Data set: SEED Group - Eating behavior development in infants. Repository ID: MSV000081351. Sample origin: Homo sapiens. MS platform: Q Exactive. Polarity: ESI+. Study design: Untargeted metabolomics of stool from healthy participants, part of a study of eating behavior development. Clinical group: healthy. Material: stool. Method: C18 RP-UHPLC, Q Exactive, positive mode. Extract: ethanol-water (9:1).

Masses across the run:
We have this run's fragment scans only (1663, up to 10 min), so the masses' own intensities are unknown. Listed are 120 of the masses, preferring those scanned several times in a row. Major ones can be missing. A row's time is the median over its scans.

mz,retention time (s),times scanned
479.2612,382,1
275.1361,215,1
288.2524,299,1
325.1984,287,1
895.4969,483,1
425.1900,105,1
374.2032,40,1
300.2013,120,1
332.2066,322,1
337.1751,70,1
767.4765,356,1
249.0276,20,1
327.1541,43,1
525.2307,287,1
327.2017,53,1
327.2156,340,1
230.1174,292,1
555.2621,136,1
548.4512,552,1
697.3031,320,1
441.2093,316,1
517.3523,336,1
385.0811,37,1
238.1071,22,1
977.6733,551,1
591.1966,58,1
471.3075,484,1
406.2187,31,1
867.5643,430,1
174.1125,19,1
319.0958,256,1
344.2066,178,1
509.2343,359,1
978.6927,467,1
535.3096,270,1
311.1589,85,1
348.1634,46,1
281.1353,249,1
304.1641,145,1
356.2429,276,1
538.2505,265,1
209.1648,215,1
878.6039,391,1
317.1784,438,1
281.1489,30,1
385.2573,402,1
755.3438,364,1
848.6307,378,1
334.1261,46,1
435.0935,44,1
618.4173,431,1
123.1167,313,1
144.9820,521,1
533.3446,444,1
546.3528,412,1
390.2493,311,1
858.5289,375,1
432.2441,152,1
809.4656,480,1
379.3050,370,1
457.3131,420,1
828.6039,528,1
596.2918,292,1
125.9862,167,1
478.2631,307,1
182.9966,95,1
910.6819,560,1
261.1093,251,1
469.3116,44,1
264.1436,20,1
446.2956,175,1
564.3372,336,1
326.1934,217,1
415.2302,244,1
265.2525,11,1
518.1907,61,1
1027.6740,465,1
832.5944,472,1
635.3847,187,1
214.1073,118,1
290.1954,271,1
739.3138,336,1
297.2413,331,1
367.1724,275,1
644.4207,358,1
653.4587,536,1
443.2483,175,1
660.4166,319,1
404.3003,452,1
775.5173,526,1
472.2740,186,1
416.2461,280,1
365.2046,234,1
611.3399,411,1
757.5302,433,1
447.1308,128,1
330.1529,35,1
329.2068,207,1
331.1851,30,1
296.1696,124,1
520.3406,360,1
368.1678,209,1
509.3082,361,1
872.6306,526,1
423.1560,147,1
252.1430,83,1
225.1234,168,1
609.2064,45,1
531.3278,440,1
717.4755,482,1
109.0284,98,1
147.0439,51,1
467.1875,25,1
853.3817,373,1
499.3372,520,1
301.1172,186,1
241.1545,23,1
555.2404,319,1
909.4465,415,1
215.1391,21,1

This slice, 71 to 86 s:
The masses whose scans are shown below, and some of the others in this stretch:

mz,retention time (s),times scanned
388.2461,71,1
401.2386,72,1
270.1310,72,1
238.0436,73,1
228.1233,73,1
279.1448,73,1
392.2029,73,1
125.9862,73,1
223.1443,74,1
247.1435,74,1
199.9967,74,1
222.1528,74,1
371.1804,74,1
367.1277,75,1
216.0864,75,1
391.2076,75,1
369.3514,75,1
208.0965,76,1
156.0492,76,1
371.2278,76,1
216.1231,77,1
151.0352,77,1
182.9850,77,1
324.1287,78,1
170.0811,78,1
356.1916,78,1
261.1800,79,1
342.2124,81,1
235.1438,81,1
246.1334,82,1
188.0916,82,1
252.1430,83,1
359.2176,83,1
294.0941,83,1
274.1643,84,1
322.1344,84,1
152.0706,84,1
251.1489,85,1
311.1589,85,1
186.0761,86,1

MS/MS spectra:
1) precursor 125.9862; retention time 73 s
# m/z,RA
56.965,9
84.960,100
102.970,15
Probably not a sample metabolite as such: calcium adduct ion, CaC3H4NO2+.

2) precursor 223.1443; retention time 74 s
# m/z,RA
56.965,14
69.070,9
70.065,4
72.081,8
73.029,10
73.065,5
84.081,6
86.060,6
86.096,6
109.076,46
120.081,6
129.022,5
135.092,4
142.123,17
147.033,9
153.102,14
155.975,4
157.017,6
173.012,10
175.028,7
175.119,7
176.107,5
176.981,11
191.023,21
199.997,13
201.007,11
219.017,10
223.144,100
Best ion formula, uncertain: C12H19N2O2+. This ion alone may not settle the call.
Peak assignments:
69.070 C5H9+ loss of C7H10N2O2
70.065 C4H8N+ loss of C8H11NO2
72.081 C4H10N+ loss of C8H9NO2
73.029 C3H5O2+ loss of C9H14N2
73.065 C4H9O+ loss of C8H10N2O
84.081 C5H10N+ loss of C7H9NO2
86.060 C4H8NO+ loss of C8H11NO
86.096 C5H12N+ loss of C7H7NO2
109.076 C6H9N2+ loss of C6H10O2
120.081 C8H10N+ loss of C4H9NO2
135.092 C8H11N2+ loss of C4H8O2
142.123 C8H16NO+ loss of C4H3NO
153.102 C8H13N2O+ loss of C4H6O
176.107 C11H14NO+ loss of CH5NO
223.144 C12H19N2O2+ (precursor)

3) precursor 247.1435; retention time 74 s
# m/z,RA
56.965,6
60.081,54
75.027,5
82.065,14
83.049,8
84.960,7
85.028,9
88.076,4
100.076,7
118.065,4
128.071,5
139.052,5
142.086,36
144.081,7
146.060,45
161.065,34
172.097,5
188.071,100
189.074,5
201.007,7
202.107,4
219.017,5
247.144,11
Tentatively Hypaphorine, C[N+](C)(C)C(Cc1c[nH]c2ccccc12)C(=O)O (C14H19N2O2, [M]+).
Peak assignments:
60.081 C3H10N+ loss of C11H9NO2
82.065 C5H8N+ loss of C9H11NO2
83.049 C5H7O+ loss of C9H12N2O
85.028 C4H5O2+ loss of C10H14N2
88.076 C4H10NO+ loss of C10H9NO
100.076 C5H10NO+ loss of C9H9NO
118.065 C8H8N+ loss of C6H11NO2
128.071 C6H10NO2+ loss of C8H9N
142.086 C7H12NO2+ loss of C7H7N
144.081 C10H10N+ loss of C4H9NO2
146.060 C9H8NO+ loss of C5H11NO
188.071 C11H10NO2+ loss of C3H9N
247.144 C14H19N2O2+ (precursor)
Structure candidates for C14H19N2O2 [M]+, most likely first:
Hypaphorine, C[N+](C)(C)C(Cc1c[nH]c2ccccc12)C(=O)O (0.52)
other (0.48)

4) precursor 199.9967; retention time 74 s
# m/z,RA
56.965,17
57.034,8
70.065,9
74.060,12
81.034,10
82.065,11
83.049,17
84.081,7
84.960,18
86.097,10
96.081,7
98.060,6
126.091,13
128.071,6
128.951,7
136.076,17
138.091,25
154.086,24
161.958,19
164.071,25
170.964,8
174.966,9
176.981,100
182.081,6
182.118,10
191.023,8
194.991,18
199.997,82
Probably not a sample metabolite as such: iron adduct ion, FeC2H9N4O2Na+. A better scan would help confirm this.

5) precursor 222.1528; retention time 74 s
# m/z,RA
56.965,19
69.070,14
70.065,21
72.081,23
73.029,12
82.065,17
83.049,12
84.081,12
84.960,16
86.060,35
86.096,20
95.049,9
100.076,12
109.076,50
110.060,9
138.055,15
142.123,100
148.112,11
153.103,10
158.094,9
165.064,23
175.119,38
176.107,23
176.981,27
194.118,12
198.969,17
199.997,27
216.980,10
Low-mass fragments fit 86.096 C5H12N+, 72.081 C4H10N+. Often a marker: 86.096 (leucine or isoleucine immonium); isomers are possible. No confident formula. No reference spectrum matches.

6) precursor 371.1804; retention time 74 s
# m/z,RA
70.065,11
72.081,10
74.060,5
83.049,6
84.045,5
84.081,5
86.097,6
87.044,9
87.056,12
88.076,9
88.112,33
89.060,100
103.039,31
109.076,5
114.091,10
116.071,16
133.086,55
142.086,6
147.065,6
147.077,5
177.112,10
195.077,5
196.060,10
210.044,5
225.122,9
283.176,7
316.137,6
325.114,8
Best ion formula, uncertain: C17H27N2O7+. This ion alone may not settle the call.
Peak assignments:
70.065 C4H8N+
72.081 C4H10N+
74.060 C3H8NO+
83.049 C5H7O+
84.045 C4H6NO+
84.081 C5H10N+
86.097 C5H12N+
87.044 C4H7O2+
87.056 C3H7N2O+
88.076 C4H10NO+
88.112 C5H14N+
89.060 C4H9O2+
103.039 C4H7O3+
109.076 C6H9N2+
114.091 C6H12NO+
116.071 C5H10NO2+
142.086 C7H12NO2+
147.065 C6H11O4+
147.077 C5H11N2O3+
177.112 C8H17O4+ loss of C9H10N2O3
195.077 C9H11N2O3+ loss of C8H16O4
196.060 C9H10NO4+ loss of C8H17NO3

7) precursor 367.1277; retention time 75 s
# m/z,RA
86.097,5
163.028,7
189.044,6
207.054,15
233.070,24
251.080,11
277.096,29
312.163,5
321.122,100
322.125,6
Losses from the precursor: CH2O2 to 321.122. Candidate ion formulas, none certain: C12H23N4O7S+ 0.24. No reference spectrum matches.

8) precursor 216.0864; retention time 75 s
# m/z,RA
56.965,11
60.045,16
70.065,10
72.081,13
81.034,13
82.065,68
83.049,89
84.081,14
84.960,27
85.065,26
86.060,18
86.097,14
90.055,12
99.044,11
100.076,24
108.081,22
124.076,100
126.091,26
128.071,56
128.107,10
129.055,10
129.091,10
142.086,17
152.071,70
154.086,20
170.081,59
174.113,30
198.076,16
Likely formula C9H13NO5 ([M+H]+, ion C9H14NO5+).
Peak assignments:
60.045 C2H6NO+ loss of C7H8O4
70.065 C4H8N+ loss of C5H6O5
72.081 C4H10N+ loss of C5H4O5
81.034 C5H5O+ loss of C4H9NO4
82.065 C5H8N+ loss of C4H6O5
83.049 C5H7O+ loss of C4H7NO4
84.081 C5H10N+ loss of C4H4O5
85.065 C5H9O+ loss of C4H5NO4
86.060 C4H8NO+ loss of C5H6O4
86.097 C5H12N+ loss of C4H2O5
90.055 C3H8NO2+ loss of C6H6O3
99.044 C5H7O2+ loss of C4H7NO3
100.076 C5H10NO+ loss of C4H4O4
108.081 C7H10N+ loss of C2H4O5
124.076 C7H10NO+ loss of C2H4O4
126.091 C7H12NO+ loss of C2H2O4
128.071 C6H10NO2+ loss of C3H4O3
128.107 C7H14NO+ loss of C2O4
129.055 C6H9O3+ loss of C3H5NO2
129.091 C7H13O2+ loss of C2HNO3
142.086 C7H12NO2+ loss of C2H2O3
152.071 C8H10NO2+ loss of CH2O2 + H2O
154.086 C8H12NO2+ loss of CH2O3
170.081 C8H12NO3+ loss of CH2O2
198.076 C9H12NO4+ loss of H2O
Structure candidates for C9H13NO5 [M+H]+, most likely first:
CC(NC(=O)CC=CCC(=O)O)C(=O)O (in silico) (0.12)
2-[[(E)-4-oxopent-2-en-2-yl]amino]butanedioic acid, CC(=O)C=C(C)NC(CC(=O)O)C(=O)O (0.03)
other (0.85)

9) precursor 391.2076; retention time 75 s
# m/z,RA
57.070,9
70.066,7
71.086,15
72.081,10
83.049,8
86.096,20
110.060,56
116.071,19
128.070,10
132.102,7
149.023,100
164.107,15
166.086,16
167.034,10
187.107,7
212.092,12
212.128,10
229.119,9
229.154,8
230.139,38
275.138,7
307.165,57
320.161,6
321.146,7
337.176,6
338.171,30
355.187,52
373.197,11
Likely formula C17H30N2O8 ([M+H]+, ion C17H31N2O8+). Likely class: Carboxylic acids and derivatives. A better scan would help confirm this.
Peak assignments:
57.070 C4H9+
70.066 C4H8N+
71.086 C5H11+
72.081 C4H10N+
83.049 C5H7O+
86.096 C5H12N+
110.060 C6H8NO+
116.071 C5H10NO2+
128.070 C6H10NO2+
132.102 C6H14NO2+
149.023 C8H5O3+
164.107 C10H14NO+
166.086 C9H12NO2+
167.034 C8H7O4+
187.107 C8H15N2O3+
212.092 C10H14NO4+ loss of C7H17NO4
212.128 C11H18NO3+ loss of C6H13NO5
229.119 C10H17N2O4+ loss of C7H14O4
229.154 C11H21N2O3+ loss of C6H10O5
230.139 C11H20NO4+ loss of C6H11NO4
275.138 C15H19N2O3+
307.165 C16H23N2O4+
337.176 C17H25N2O5+ loss of 3 H2O
355.187 C17H27N2O6+ loss of 2 H2O
373.197 C17H29N2O7+ loss of H2O
Structure candidates for C17H30N2O8 [M+H]+, most likely first:
CC(C)CC(NCC(=O)C(O)C(O)C(O)CO)C(=O)N1CCCC1C(=O)O (in silico) (0.13)
other (0.87)

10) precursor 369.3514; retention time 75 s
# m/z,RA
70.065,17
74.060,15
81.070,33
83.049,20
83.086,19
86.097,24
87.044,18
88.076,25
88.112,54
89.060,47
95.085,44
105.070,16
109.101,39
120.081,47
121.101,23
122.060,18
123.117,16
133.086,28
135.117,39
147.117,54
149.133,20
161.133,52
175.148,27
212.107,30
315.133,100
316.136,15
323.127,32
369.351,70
Low-mass fragments fit 161.133 C12H17+, 149.133 C11H17+, 147.117 C11H15+, 135.117 C10H15+, 123.117 C9H15+, 122.060 C7H8NO+, 121.101 C9H13+, 120.081 C8H10N+, 109.101 C8H13+, 105.070 C8H9+, 95.085 C7H11+, 89.060 C4H9O2+, 88.112 C5H14N+, 88.076 C4H10NO+, 87.044 C4H7O2+, 86.097 C5H12N+, 83.086 C6H11+, 83.049 C5H7O+, 81.070 C6H9+, 74.060 C3H8NO+, 70.065 C4H8N+. Often a marker: 120.081 (phenylalanine immonium), 89.060 (polyethylene glycol unit), 86.097 (leucine or isoleucine immonium); isomers are possible. No confident formula. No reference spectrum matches.

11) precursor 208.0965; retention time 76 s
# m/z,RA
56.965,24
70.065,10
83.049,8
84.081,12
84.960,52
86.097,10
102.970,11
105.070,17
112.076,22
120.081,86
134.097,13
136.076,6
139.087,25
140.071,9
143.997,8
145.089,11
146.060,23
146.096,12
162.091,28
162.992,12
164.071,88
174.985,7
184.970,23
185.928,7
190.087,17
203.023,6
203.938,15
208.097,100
Likely formula C11H13NO3 ([M+H]+, ion C11H14NO3+).
Peak assignments:
70.065 C4H8N+ loss of C7H6O3
83.049 C5H7O+ loss of C6H7NO2
84.081 C5H10N+ loss of C6H4O3
105.070 C8H9+ loss of C3H5NO3
112.076 C6H10NO+ loss of C5H4O2
120.081 C8H10N+ loss of C3H4O3
134.097 C9H12N+ loss of C2H2O3
136.076 C8H10NO+ loss of C3H4O2
140.071 C7H10NO2+ loss of C4H4O
145.089 C10H11N+•
146.060 C9H8NO+ loss of C2H6O2
146.096 C10H12N+ loss of CH2O3
162.091 C10H12NO+ loss of CH2O2
164.071 C9H10NO2+ loss of C2H4O
190.087 C11H12NO2+ loss of H2O
208.097 C11H14NO3+ (precursor)

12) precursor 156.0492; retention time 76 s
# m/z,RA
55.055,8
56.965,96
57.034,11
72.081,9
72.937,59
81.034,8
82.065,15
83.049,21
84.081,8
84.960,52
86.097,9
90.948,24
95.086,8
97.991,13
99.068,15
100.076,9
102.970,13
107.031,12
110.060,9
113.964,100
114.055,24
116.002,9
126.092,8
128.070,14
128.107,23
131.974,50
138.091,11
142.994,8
Low-mass fragments fit 110.060 C6H8NO+, 84.081 C5H10N+, 83.049 C5H7O+, 82.065 C5H8N+, 81.034 C5H5O+, 57.034 C3H5O+, 55.055 C4H7+. No confident formula. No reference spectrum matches.

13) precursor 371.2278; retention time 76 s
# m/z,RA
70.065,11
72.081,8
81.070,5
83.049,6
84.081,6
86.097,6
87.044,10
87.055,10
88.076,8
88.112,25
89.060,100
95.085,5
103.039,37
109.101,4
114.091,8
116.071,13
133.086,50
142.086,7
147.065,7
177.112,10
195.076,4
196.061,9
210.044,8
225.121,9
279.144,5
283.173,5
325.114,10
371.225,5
Low-mass fragments fit 142.086 C7H12NO2+, 116.071 C5H10NO2+, 103.039 C4H7O3+, 95.085 C7H11+, 89.060 C4H9O2+, 88.112 C5H14N+, 88.076 C4H10NO+, 87.055 C3H7N2O+, 87.044 C4H7O2+, 86.097 C5H12N+, 84.081 C5H10N+, 83.049 C5H7O+, 72.081 C4H10N+, 70.065 C4H8N+. Often a marker: 89.060 (polyethylene glycol unit); isomers are possible. Candidate ion formulas, none certain: C17H31N4O5+ 0.23. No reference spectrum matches.

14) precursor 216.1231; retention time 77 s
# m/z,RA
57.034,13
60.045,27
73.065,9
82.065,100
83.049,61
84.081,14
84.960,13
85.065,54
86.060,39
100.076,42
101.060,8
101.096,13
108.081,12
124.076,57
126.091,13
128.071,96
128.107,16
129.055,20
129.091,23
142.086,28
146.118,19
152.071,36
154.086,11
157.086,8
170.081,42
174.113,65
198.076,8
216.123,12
Ion formula C10H18NO4+; adduct and structure open. Likely class: Carboxylic acids and derivatives.
Peak assignments:
57.034 C3H5O+ loss of C7H13NO3
60.045 C2H6NO+ loss of C8H12O3
73.065 C4H9O+ loss of C6H9NO3
82.065 C5H8N+ loss of C5H10O4
83.049 C5H7O+ loss of C5H11NO3
84.081 C5H10N+ loss of C5H8O4
85.065 C5H9O+ loss of C5H9NO3
86.060 C4H8NO+ loss of C6H10O3
100.076 C5H10NO+ loss of C5H8O3
101.060 C5H9O2+ loss of C5H9NO2
101.096 C6H13O+ loss of C4H5NO3
108.081 C7H10N+ loss of C3H8O4
124.076 C7H10NO+ loss of C3H8O3
126.091 C7H12NO+ loss of C3H6O3
128.071 C6H10NO2+ loss of C4H8O2
128.107 C7H14NO+ loss of C3H4O3
129.055 C6H9O3+ loss of C4H9NO
129.091 C7H13O2+ loss of C3H5NO2
142.086 C7H12NO2+ loss of C3H6O2
146.118 C7H16NO2+ loss of C3H2O2
152.071 C8H10NO2+
154.086 C8H12NO2+ loss of C2H6O2
157.086 C8H13O3+ loss of C2H5NO
170.081 C8H12NO3+ loss of C2H6O
174.113 C8H16NO3+ loss of C2H2O
216.123 C10H18NO4+ (precursor)

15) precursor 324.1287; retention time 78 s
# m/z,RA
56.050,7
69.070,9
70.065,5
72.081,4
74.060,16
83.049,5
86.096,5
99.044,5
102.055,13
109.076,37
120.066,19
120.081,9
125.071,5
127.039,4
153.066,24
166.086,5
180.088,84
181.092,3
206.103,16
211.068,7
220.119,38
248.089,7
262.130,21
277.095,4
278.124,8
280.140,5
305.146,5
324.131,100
Low-mass fragments fit 153.066 C7H9N2O2+, 125.071 C6H9N2O+, 120.081 C8H10N+, 120.066 C4H10NO3+, 109.076 C6H9N2+, 102.055 C4H8NO2+, 99.044 C5H7O2+, 86.096 C5H12N+, 83.049 C5H7O+, 74.060 C3H8NO+, 70.065 C4H8N+, 69.070 C5H9+, 56.050 C3H6N+. Candidate ion formulas, none certain: C13H18N5O5+ 0.12. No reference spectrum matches.

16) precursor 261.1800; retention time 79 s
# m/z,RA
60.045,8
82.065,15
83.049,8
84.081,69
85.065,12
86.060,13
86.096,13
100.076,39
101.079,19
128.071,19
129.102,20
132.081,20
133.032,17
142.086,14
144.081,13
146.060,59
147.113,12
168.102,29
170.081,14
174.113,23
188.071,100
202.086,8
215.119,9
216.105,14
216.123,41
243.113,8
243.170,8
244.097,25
Best ion formula, uncertain: C12H25N2O4+.
Peak assignments:
60.045 C2H6NO+
82.065 C5H8N+ loss of C7H17NO4
83.049 C5H7O+ loss of C7H18N2O3
84.081 C5H10N+ loss of C7H15NO4
85.065 C5H9O+ loss of C7H16N2O3
86.060 C4H8NO+ loss of C8H17NO3
86.096 C5H12N+ loss of C7H13NO4
100.076 C5H10NO+ loss of C7H15NO3
128.071 C6H10NO2+ loss of C6H15NO2
129.102 C6H13N2O+ loss of C6H12O3
132.081 C9H10N+
142.086 C7H12NO2+ loss of C5H13NO2
144.081 C10H10N+
147.113 C6H15N2O2+ loss of C6H10O2
168.102 C9H14NO2+
174.113 C8H16NO3+ loss of C4H9NO
216.123 C10H18NO4+ loss of C2H7N
243.170 C12H23N2O3+ loss of H2O

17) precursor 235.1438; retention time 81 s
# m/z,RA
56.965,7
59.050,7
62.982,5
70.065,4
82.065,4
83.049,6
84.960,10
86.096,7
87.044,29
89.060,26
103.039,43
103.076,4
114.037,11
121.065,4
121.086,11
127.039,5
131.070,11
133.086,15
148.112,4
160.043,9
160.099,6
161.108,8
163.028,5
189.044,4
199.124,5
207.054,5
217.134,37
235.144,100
Best ion formula, uncertain: C13H19N2O2+.

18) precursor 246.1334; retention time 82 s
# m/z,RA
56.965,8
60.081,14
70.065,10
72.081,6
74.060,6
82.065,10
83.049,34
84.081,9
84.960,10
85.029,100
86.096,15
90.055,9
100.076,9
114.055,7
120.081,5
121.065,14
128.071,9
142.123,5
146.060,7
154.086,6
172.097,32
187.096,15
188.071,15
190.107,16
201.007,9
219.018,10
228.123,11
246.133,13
Level 3: CAR 4:1;O | C11H19NO5 | [M+H]+. Only the carbons, unsaturation and extra oxygens of the chain are known.
Peak assignments:
60.081 C3H10N+ loss of C8H10O5
70.065 C4H8N+ loss of C7H12O5
72.081 C4H10N+ loss of C7H10O5
74.060 C3H8NO+ loss of C8H12O4
82.065 C5H8N+ loss of C6H12O5
83.049 C5H7O+ loss of C6H13NO4
84.081 C5H10N+ loss of C6H10O5
85.029 C4H5O2+ loss of C7H15NO3
86.096 C5H12N+ loss of C6H8O5
90.055 C3H8NO2+ loss of C8H12O3
100.076 C5H10NO+ loss of C6H10O4
114.055 C5H8NO2+ loss of C6H12O3
120.081 C8H10N+
121.065 C8H9O+
128.071 C6H10NO2+ loss of C5H10O3
142.123 C8H16NO+ loss of C3H4O4
146.060 C9H8NO+
154.086 C8H12NO2+ loss of C3H8O3
172.097 C8H14NO3+ loss of C3H6O2
187.096 C9H15O4+ loss of C2H5NO
190.107 C8H16NO4+ loss of C3H4O
228.123 C11H18NO4+ loss of H2O
246.133 C11H20NO5+ (precursor)

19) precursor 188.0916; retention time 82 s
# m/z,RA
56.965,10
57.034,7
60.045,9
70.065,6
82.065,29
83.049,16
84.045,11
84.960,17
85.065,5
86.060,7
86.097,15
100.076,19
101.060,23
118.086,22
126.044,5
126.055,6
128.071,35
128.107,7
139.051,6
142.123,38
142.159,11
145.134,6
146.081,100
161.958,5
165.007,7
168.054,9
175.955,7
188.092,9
Likely formula C8H13NO4 ([M+H]+, ion C8H14NO4+).
Peak assignments:
57.034 C3H5O+ loss of C5H9NO3
60.045 C2H6NO+ loss of C6H8O3
70.065 C4H8N+ loss of C4H6O4
82.065 C5H8N+ loss of C3H6O4
83.049 C5H7O+ loss of C3H7NO3
84.045 C4H6NO+ loss of C4H8O3
85.065 C5H9O+ loss of C3H5NO3
86.060 C4H8NO+ loss of C4H6O3
86.097 C5H12N+ loss of C3H2O4
100.076 C5H10NO+ loss of C3H4O3
101.060 C5H9O2+ loss of C3H5NO2
118.086 C5H12NO2+ loss of C3H2O2
126.055 C6H8NO2+ loss of C2H6O2
128.071 C6H10NO2+ loss of C2H4O2
146.081 C6H12NO3+ loss of C2H2O
188.092 C8H14NO4+ (precursor)

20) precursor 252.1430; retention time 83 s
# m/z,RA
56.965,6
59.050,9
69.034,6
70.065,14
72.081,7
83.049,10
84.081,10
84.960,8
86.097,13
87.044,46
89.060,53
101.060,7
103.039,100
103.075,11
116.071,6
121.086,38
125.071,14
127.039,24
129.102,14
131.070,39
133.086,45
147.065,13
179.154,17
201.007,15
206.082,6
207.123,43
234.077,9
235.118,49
Likely formula C10H18O6 ([M+NH4]+, ion C10H22NO6+).
Peak assignments:
59.050 C3H7O+ loss of C7H15NO5
69.034 C4H5O+
83.049 C5H7O+
87.044 C4H7O2+ loss of C6H15NO4
89.060 C4H9O2+ loss of C6H13NO4
101.060 C5H9O2+ loss of C5H13NO4
103.039 C4H7O3+ loss of C6H15NO3
103.075 C5H11O2+ loss of C5H11NO4
121.086 C5H13O3+ loss of C5H9NO3
127.039 C6H7O3+
131.070 C6H11O3+ loss of C4H11NO3
147.065 C6H11O4+ loss of C4H11NO2
207.123 C9H19O5+ loss of CH3NO
235.118 C10H19O6+ loss of NH3
Structure candidates for C10H18O6 [M+NH4]+, most likely first:
O=C1COCCOCCOCCOCCO1 (in silico) (0.15)
other (0.85)

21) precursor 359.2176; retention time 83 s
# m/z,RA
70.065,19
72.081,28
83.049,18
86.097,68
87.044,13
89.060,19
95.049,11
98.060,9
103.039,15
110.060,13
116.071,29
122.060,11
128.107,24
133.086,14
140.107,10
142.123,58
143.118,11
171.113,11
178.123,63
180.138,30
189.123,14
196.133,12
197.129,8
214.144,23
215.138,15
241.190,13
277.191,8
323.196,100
Losses from the precursor: 2 H2O to 323.196. Candidate ion formulas, none certain: C17H31N2O6+ 0.65. Top candidate: [M+H]+ of C17H30N2O6. If C17H31N2O6+: peaks explained: 323.196 C17H27N2O4+, 277.191 C16H25N2O2+, 215.138 C10H19N2O3+, 214.144 C11H20NO3+, 197.129 C10H17N2O2+, 196.133 C11H18NO2+, 189.123 C8H17N2O3+, 180.138 C11H18NO+, 178.123 C11H16NO+, 171.113 C8H15N2O2+, 143.118 C7H15N2O+, 142.123 C8H16NO+, 140.107 C8H14NO+, 128.107 C7H14NO+, 122.060 C7H8NO+, 116.071 C5H10NO2+, 110.060 C6H8NO+, 103.039 C4H7O3+, 98.060 C5H8NO+, 95.049 C6H7O+, 89.060 C4H9O2+, 87.044 C4H7O2+, 86.097 C5H12N+, 83.049 C5H7O+, 72.081 C4H10N+, 70.065 C4H8N+. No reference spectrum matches.

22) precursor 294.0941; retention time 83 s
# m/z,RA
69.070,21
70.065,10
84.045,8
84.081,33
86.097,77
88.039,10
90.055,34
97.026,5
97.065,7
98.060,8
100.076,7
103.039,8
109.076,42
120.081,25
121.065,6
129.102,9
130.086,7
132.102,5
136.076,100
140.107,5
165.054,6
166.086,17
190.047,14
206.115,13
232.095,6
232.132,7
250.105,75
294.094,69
Losses from the precursor: CO2 to 250.105. Low-mass fragments fit 140.107 C8H14NO+, 136.076 C8H10NO+, 132.102 C6H14NO2+, 130.086 C6H12NO2+, 121.065 C8H9O+, 120.081 C8H10N+, 103.039 C4H7O3+, 100.076 C5H10NO+, 98.060 C5H8NO+, 97.065 C6H9O+, 90.055 C3H8NO2+, 88.039 C3H6NO2+, 86.097 C5H12N+, 84.081 C5H10N+, 84.045 C4H6NO+, 70.065 C4H8N+, 69.070 C5H9+. Often a marker: 136.076 (tyrosine immonium), 120.081 (phenylalanine immonium), 86.097 (leucine or isoleucine immonium); isomers are possible. Candidate ion formulas, none certain: C12H17NNaO6+ 0.08. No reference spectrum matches.

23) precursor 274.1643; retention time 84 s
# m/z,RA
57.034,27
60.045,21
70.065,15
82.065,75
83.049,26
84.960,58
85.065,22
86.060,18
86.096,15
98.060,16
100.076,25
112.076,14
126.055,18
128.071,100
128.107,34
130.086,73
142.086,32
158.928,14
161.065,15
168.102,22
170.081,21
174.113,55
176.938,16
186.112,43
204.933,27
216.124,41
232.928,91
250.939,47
Best ion formula, uncertain: C13H24NO5+. This spectrum alone may not be enough to confirm it.
Peak assignments:
57.034 C3H5O+
60.045 C2H6NO+
70.065 C4H8N+
82.065 C5H8N+ loss of C8H16O5
83.049 C5H7O+ loss of C8H17NO4
85.065 C5H9O+ loss of C8H15NO4
86.060 C4H8NO+ loss of C9H16O4
86.096 C5H12N+ loss of C8H12O5
98.060 C5H8NO+ loss of C8H16O4
100.076 C5H10NO+ loss of C8H14O4
112.076 C6H10NO+ loss of C7H14O4
126.055 C6H8NO2+ loss of C7H16O3
128.071 C6H10NO2+ loss of C7H14O3
128.107 C7H14NO+ loss of C6H10O4
130.086 C6H12NO2+ loss of C7H12O3
142.086 C7H12NO2+ loss of C6H12O3
168.102 C9H14NO2+ loss of C4H10O3
170.081 C8H12NO3+ loss of C5H12O2
174.113 C8H16NO3+ loss of C5H8O2
186.112 C9H16NO3+ loss of C4H8O2
216.124 C10H18NO4+ loss of C3H6O

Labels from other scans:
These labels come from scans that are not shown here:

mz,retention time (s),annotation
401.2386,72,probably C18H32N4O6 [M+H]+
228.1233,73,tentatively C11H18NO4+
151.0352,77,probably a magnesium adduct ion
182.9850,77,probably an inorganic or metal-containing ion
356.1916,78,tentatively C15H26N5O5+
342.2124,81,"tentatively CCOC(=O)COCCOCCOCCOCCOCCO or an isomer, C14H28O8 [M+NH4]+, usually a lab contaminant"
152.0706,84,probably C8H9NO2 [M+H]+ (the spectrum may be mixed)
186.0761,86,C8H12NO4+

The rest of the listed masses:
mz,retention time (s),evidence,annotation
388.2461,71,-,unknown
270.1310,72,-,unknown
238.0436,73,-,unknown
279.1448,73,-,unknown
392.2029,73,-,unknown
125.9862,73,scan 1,probably a calcium adduct ion
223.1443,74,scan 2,tentatively C12H19N2O2+
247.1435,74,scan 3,"tentatively Hypaphorine, C14H19N2O2 [M]+"
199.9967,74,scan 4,probably an iron adduct ion
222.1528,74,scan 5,unknown
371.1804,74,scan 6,tentatively C17H27N2O7+
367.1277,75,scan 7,unknown
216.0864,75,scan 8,probably C9H13NO5 [M+H]+
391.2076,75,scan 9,probably C17H30N2O8 [M+H]+
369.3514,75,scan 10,unknown
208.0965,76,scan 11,probably C11H13NO3 [M+H]+
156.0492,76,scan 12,unknown
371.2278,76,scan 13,unknown
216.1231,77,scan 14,C10H18NO4+
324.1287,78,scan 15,unknown
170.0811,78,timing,probably [M+H-H2O]+ of the molecule that gives 188.0916 (C8H13NO4)
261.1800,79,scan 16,tentatively C12H25N2O4+
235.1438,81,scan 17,tentatively C13H19N2O2+
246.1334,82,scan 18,"CAR 4:1;O, C11H19NO5 [M+H]+"
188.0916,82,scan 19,probably C8H13NO4 [M+H]+
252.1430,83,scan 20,probably C10H18O6 [M+NH4]+
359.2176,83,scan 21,unknown
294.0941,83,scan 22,unknown
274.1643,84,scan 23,tentatively C13H24NO5+
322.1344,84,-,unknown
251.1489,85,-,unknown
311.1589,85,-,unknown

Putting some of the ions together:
- At 82 s, 2 masses probably come from one molecule, C8H13NO4: 188.0916 [M+H]+ and 170.0811 [M+H-H2O]+.